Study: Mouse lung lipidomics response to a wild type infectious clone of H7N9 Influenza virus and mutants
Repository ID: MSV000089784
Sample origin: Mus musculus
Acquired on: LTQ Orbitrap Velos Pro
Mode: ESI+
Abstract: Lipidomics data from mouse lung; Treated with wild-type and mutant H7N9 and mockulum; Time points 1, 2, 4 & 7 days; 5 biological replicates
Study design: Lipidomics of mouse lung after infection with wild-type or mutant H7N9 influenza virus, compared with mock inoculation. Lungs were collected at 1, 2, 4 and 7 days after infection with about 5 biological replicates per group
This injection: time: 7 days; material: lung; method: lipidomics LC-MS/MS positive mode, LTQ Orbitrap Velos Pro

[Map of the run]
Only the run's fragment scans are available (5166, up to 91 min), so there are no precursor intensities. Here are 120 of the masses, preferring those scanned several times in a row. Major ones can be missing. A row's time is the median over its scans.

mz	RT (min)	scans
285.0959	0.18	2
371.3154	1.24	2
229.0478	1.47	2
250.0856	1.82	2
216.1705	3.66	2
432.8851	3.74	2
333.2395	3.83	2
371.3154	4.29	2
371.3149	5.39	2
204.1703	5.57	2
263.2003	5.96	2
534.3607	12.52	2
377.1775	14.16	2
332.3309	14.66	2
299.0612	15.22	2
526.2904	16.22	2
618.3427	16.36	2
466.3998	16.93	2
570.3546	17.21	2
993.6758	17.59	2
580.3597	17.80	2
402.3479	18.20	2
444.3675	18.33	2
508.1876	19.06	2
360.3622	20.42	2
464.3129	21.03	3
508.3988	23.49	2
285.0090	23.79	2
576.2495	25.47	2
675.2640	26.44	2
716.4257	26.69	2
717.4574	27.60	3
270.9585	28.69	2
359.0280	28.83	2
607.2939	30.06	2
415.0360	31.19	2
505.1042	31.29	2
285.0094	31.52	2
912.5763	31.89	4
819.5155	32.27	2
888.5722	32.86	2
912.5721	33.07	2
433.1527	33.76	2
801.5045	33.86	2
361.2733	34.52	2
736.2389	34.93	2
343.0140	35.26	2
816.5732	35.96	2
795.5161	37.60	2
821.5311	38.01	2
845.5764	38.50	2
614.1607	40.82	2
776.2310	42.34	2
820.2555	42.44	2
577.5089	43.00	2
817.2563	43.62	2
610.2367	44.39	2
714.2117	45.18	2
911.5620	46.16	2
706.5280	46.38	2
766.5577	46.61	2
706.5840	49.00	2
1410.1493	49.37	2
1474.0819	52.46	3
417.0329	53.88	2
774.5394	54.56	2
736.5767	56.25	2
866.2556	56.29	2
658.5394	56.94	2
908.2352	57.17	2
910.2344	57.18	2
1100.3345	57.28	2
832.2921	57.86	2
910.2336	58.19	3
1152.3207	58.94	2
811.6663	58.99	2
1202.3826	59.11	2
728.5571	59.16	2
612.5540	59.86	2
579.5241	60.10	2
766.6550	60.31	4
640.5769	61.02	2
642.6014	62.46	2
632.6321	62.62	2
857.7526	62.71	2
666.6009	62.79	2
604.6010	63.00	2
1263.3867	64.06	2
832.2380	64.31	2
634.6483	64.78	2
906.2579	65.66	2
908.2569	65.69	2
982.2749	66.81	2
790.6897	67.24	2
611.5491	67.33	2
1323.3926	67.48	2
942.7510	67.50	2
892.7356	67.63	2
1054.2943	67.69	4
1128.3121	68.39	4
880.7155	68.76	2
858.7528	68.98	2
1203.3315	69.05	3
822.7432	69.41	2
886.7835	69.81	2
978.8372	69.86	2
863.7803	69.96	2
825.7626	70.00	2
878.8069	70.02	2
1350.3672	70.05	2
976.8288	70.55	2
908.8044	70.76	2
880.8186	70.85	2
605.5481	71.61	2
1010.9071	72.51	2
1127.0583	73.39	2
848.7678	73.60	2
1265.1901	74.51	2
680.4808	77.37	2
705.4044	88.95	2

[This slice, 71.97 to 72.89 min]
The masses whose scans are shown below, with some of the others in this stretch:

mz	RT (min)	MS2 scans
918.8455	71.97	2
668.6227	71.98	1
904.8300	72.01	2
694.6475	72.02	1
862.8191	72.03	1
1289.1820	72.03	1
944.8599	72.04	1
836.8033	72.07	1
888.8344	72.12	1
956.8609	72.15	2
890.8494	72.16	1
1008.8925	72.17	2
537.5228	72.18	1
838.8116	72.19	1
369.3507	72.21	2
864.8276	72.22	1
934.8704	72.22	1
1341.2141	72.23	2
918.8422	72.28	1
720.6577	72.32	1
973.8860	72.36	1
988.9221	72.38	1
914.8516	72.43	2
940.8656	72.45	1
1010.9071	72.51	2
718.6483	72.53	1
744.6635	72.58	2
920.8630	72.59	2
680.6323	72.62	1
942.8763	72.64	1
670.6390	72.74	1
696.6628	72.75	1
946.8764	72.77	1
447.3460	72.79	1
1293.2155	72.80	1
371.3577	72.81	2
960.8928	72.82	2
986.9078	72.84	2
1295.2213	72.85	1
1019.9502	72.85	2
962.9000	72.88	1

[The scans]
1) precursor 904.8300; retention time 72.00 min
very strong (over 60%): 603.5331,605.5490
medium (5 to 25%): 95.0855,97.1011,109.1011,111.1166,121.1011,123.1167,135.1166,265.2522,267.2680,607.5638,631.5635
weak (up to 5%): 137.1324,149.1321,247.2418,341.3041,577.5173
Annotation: Level 3: TG 54:2 | C57H106O6 | [M+NH4]+.
Peak formulas, by exact mass: 631.5635: C41H75O4+; 607.5638: C39H75O4+; 605.5490: C39H73O4+; 603.5331: C39H71O4+; 577.5173: C37H69O4+; 341.3041: C21H41O3+; 267.2680: C18H35O+; 265.2522: C18H33O+; 247.2418: C18H31+; 149.1321: C11H17+; 137.1324: C10H17+; 135.1166: C10H15+; 123.1167: C9H15+; 121.1011: C9H13+; 111.1166: C8H15+; 109.1011: C8H13+; 97.1011: C7H13+; 95.0855: C7H11+

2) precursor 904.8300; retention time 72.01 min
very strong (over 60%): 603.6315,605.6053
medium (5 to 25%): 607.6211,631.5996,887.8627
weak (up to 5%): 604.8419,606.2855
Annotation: Tentative composition C57H110NO6+.

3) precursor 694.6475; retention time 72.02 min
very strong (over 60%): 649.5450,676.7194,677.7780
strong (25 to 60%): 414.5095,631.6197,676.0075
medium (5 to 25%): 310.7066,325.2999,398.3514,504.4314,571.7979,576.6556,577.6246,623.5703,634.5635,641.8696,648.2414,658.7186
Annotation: Likely inorganic or metal-containing ion. Confidence 0.65.

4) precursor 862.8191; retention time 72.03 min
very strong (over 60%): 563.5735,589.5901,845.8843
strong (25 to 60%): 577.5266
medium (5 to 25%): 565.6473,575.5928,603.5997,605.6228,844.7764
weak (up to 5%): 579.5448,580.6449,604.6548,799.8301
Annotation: Tentative composition C55H108NO5+.
Peak formulas, by exact mass: 605.6228: C41H81O2+; 589.5901: C40H77O2+; 563.5735: C38H75O2+

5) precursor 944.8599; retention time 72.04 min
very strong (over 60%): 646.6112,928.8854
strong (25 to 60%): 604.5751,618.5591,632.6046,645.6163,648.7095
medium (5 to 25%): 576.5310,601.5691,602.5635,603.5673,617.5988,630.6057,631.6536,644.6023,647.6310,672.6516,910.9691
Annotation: Tentative composition C60H114NO6+.

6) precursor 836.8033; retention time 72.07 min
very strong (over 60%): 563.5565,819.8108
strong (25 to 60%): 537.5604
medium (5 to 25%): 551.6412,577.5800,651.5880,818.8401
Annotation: Tentative composition C53H106NO5+. This scan alone may not settle the call.

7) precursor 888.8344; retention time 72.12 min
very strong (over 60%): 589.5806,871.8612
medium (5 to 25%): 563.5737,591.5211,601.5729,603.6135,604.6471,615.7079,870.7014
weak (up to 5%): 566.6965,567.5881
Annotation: Tentative composition C57H110NO5+.

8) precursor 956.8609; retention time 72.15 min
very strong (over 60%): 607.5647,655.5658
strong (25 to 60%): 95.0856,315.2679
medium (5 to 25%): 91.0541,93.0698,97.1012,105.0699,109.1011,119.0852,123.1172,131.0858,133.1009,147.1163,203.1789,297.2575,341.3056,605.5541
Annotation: [M+NH4]+ of TG 58:4, C61H110O6 (rule-based lipid annotation).
Peak formulas, by exact mass: 655.5658: C43H75O4+; 607.5647: C39H75O4+; 341.3056: C21H41O3+; 315.2679: C22H35O+; 297.2575: C22H33+; 203.1789: C15H23+; 147.1163: C11H15+; 133.1009: C10H13+; 131.0858: C10H11+; 123.1172: C9H15+; 119.0852: C9H11+; 109.1011: C8H13+; 105.0699: C8H9+; 97.1012: C7H13+; 95.0856: C7H11+; 93.0698: C7H9+; 91.0541: C7H7+

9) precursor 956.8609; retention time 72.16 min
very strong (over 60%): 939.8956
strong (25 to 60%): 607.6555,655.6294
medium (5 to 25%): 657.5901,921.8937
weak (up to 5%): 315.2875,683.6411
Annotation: Ion formula C61H114NO6+; adduct and structure open. This scan alone may not settle the call. Some main peaks are unassigned, so the spectrum may be mixed.

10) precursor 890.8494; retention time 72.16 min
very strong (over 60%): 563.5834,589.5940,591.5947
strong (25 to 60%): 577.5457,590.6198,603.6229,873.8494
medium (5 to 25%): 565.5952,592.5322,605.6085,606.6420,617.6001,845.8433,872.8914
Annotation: Tentative composition C57H112NO5+. This scan alone may not settle the call. Confidence 0.69.
Peak formulas, by exact mass: 592.5322: C37H70NO4+; 589.5940: C40H77O2+

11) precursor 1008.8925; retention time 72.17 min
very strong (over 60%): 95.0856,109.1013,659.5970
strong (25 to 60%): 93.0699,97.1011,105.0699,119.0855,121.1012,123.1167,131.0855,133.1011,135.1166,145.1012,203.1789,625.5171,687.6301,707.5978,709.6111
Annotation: Level 3: TG 62:6 | C65H114O6 | [M+NH4]+. Only the total of carbons and double bonds is known.
Peak formulas, by exact mass: 709.6111: C47H81O4+; 707.5978: C47H79O4+; 687.6301: C45H83O4+; 659.5970: C43H79O4+; 625.5171: C41H69O4+; 203.1789: C15H23+; 145.1012: C11H13+; 135.1166: C10H15+; 133.1011: C10H13+; 131.0855: C10H11+; 123.1167: C9H15+; 121.1012: C9H13+; 119.0855: C9H11+; 109.1013: C8H13+; 105.0699: C8H9+; 97.1011: C7H13+; 95.0856: C7H11+; 93.0699: C7H9+

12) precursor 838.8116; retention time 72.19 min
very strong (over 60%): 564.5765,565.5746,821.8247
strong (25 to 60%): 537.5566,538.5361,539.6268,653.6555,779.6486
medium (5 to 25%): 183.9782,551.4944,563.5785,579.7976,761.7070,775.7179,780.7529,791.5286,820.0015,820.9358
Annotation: Tentative composition C53H106NO5+. The selected precursor is its M+2 isotope peak.

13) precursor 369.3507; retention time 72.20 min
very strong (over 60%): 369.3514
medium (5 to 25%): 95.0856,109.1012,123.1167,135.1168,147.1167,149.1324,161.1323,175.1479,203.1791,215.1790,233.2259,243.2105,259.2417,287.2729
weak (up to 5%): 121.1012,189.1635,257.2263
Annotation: Ion formula C27H45+; adduct and structure open. Confidence 1.00.
Peak formulas, by exact mass: 369.3514: C27H45+ (precursor); 287.2729: C21H35+; 259.2417: C19H31+; 257.2263: C19H29+; 243.2105: C18H27+; 233.2259: C17H29+; 215.1790: C16H23+; 203.1791: C15H23+; 189.1635: C14H21+; 175.1479: C13H19+; 161.1323: C12H17+; 149.1324: C11H17+; 147.1167: C11H15+; 135.1168: C10H15+; 123.1167: C9H15+; 121.1012: C9H13+; 109.1012: C8H13+; 95.0856: C7H11+

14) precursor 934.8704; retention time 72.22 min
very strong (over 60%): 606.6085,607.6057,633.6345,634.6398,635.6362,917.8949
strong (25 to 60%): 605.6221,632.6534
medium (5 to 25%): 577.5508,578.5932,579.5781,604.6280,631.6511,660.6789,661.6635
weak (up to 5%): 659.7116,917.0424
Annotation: Ion formula C59H114NO6+; adduct and structure open. The selected precursor is its M+2 isotope peak.

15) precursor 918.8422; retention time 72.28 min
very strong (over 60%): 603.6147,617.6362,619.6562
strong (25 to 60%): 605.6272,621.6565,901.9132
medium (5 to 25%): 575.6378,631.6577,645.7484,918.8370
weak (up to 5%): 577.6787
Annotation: Tentative composition C58H112NO6+. This scan alone may not settle the call.

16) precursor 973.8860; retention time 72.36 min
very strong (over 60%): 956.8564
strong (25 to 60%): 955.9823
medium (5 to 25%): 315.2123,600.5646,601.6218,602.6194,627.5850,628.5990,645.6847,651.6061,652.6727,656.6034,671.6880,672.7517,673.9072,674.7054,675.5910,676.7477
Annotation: Tentative composition C61H117N2O6+. This ion alone may not settle the call.

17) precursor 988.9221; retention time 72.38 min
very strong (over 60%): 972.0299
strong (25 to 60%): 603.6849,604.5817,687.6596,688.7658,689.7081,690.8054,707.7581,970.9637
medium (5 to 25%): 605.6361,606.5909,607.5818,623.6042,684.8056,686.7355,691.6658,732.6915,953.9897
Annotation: Tentative composition C63H122NO6+.

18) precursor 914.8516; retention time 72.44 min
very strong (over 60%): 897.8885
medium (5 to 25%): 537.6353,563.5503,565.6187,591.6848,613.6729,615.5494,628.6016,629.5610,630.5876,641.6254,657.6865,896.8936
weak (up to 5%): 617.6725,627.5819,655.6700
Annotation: Tentative composition C59H112NO5+. This scan alone may not settle the call.

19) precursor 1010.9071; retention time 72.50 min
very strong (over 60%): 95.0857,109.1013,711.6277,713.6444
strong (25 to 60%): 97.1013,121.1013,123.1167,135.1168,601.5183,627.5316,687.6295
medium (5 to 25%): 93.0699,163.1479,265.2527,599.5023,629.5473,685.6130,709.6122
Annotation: triacylglycerol; TG 62:5; C65H116O6; [M+NH4]+. Only the total of carbons and double bonds is known.
Peak formulas, by exact mass: 713.6444: C47H85O4+; 711.6277: C47H83O4+; 709.6122: C47H81O4+; 687.6295: C45H83O4+; 685.6130: C45H81O4+; 629.5473: C41H73O4+; 627.5316: C41H71O4+; 601.5183: C39H69O4+; 599.5023: C39H67O4+; 265.2527: C18H33O+; 163.1479: C12H19+; 135.1168: C10H15+; 123.1167: C9H15+; 121.1013: C9H13+; 109.1013: C8H13+; 97.1013: C7H13+; 95.0857: C7H11+; 93.0699: C7H9+

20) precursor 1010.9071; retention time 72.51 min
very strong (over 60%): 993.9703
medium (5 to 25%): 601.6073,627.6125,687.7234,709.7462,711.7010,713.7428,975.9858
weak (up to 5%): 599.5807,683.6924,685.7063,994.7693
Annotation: Tentative composition C65H120NO6+. This scan alone may not settle the call. Some main peaks are unassigned, so the spectrum may be mixed.

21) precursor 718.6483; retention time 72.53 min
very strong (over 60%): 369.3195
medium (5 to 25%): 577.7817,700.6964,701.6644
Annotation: Tentative composition C49H84NO2+. This scan alone may not settle the call. Some main peaks are unassigned, so the spectrum may be mixed.

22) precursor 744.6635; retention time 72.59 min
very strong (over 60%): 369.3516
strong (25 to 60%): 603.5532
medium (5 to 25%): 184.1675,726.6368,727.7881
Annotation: Fragments are those of a cholesteryl ester. Mass fits CE 24:5, C51H82O2, as [M+NH4]+. Double-bond position and branching are not determined.
Peak formulas, by exact mass: 369.3516: C27H45+

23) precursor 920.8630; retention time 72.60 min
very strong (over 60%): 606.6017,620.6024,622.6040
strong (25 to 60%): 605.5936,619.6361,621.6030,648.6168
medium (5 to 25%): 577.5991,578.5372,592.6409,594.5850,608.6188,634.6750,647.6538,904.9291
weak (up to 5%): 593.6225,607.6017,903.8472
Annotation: Tentative composition C58H114NO6+.

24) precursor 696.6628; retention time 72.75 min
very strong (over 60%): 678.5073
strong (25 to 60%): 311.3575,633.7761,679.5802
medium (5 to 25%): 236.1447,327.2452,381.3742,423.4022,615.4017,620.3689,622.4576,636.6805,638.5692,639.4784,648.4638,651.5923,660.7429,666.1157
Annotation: Tentative composition C47H86NO2+.

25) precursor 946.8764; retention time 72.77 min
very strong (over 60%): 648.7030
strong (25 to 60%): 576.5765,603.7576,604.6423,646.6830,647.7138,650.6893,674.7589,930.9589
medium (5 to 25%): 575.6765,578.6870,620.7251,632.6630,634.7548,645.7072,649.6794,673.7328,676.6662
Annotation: Tentative composition C60H116NO6+.

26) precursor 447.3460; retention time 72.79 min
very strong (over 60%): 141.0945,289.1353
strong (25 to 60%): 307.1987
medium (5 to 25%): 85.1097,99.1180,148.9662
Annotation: Tentative composition C28H47O4+. Some main peaks are unassigned, so the spectrum may be mixed.

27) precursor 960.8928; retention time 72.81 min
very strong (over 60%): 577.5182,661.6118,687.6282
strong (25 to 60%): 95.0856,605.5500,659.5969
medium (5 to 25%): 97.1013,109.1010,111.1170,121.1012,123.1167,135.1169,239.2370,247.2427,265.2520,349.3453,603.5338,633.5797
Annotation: Lipid: TG 58:2 (C61H114O6, [M+NH4]+). Sum composition; the individual chains are not resolved.
Peak formulas, by exact mass: 687.6282: C45H83O4+; 661.6118: C43H81O4+; 659.5969: C43H79O4+; 633.5797: C41H77O4+; 605.5500: C39H73O4+; 603.5338: C39H71O4+; 577.5182: C37H69O4+; 349.3453: C24H45O+; 265.2520: C18H33O+; 247.2427: C18H31+; 239.2370: C16H31O+; 135.1169: C10H15+; 123.1167: C9H15+; 121.1012: C9H13+; 111.1170: C8H15+; 109.1010: C8H13+; 97.1013: C7H13+; 95.0856: C7H11+

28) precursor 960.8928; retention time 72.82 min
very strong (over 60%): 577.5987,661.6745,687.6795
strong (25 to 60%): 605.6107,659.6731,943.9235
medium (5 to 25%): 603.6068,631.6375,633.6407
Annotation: Tentative composition C61H118NO6+.

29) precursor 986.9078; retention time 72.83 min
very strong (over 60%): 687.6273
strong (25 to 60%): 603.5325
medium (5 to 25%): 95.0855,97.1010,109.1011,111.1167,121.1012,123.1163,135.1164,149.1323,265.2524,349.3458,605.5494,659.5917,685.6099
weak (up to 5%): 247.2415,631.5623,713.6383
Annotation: triacylglycerol; TG 60:3; C63H116O6; [M+NH4]+.
Peak formulas, by exact mass: 687.6273: C45H83O4+; 685.6099: C45H81O4+; 605.5494: C39H73O4+; 603.5325: C39H71O4+; 349.3458: C24H45O+; 265.2524: C18H33O+; 247.2415: C18H31+; 149.1323: C11H17+; 135.1164: C10H15+; 123.1163: C9H15+; 121.1012: C9H13+; 111.1167: C8H15+; 109.1011: C8H13+; 97.1010: C7H13+; 95.0855: C7H11+

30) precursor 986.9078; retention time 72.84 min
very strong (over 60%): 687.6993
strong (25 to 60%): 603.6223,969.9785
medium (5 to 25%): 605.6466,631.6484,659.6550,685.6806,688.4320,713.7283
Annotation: Ion formula C63H120NO6+; adduct and structure open. This scan alone may not settle the call.

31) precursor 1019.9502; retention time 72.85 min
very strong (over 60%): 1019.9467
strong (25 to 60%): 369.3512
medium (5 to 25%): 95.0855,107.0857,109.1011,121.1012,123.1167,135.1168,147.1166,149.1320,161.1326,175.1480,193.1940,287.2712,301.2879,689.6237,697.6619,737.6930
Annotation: Small ions: 161.1326 C12H17+, 149.1320 C11H17+, 147.1166 C11H15+, 135.1168 C10H15+, 123.1167 C9H15+, 121.1012 C9H13+, 109.1011 C8H13+, 107.0857 C8H11+, 95.0855 C7H11+. Formula: undetermined. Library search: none.

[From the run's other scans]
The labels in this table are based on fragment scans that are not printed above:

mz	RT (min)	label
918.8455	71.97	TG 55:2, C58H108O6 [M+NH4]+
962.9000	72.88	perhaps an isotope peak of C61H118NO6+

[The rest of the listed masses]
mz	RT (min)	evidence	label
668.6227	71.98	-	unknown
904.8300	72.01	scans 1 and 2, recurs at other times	TG 54:2, C57H106O6 [M+NH4]+ (perhaps background, or a peak's tail)
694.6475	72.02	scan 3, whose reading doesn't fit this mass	unknown
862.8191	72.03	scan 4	tentatively C55H108NO5+
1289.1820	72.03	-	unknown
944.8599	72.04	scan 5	tentatively C60H114NO6+
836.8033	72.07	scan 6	tentatively C53H106NO5+
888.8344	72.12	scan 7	tentatively C57H110NO5+
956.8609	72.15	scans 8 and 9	TG 58:4, C61H110O6 [M+NH4]+
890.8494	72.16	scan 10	tentatively C57H112NO5+
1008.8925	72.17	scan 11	TG 62:6, C65H114O6 [M+NH4]+
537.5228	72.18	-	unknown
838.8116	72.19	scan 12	perhaps an isotope peak of C53H106NO5+
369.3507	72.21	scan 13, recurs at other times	C27H45+ (perhaps background, or a peak's tail)
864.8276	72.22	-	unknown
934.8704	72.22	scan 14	perhaps an isotope peak of C59H114NO6+
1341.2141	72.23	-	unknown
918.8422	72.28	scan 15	tentatively C58H112NO6+
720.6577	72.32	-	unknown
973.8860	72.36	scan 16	tentatively C61H117N2O6+
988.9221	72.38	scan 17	tentatively C63H122NO6+
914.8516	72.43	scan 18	tentatively C59H112NO5+
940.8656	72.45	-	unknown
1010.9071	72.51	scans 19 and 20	TG 62:5, C65H116O6 [M+NH4]+
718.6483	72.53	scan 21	tentatively C49H84NO2+ (the spectrum may be mixed)
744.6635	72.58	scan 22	CE 24:5, C51H82O2 [M+NH4]+
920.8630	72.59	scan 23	tentatively C58H114NO6+
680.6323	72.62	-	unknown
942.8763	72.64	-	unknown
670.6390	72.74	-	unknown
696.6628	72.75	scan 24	tentatively C47H86NO2+
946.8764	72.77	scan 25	tentatively C60H116NO6+
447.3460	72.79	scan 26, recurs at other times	tentatively C28H47O4+ (the spectrum may be mixed) (perhaps background, or a peak's tail)
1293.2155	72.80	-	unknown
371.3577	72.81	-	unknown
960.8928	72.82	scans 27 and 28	TG 58:2, C61H114O6 [M+NH4]+
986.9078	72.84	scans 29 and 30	TG 60:3, C63H116O6 [M+NH4]+
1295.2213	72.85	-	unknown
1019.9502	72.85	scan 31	unknown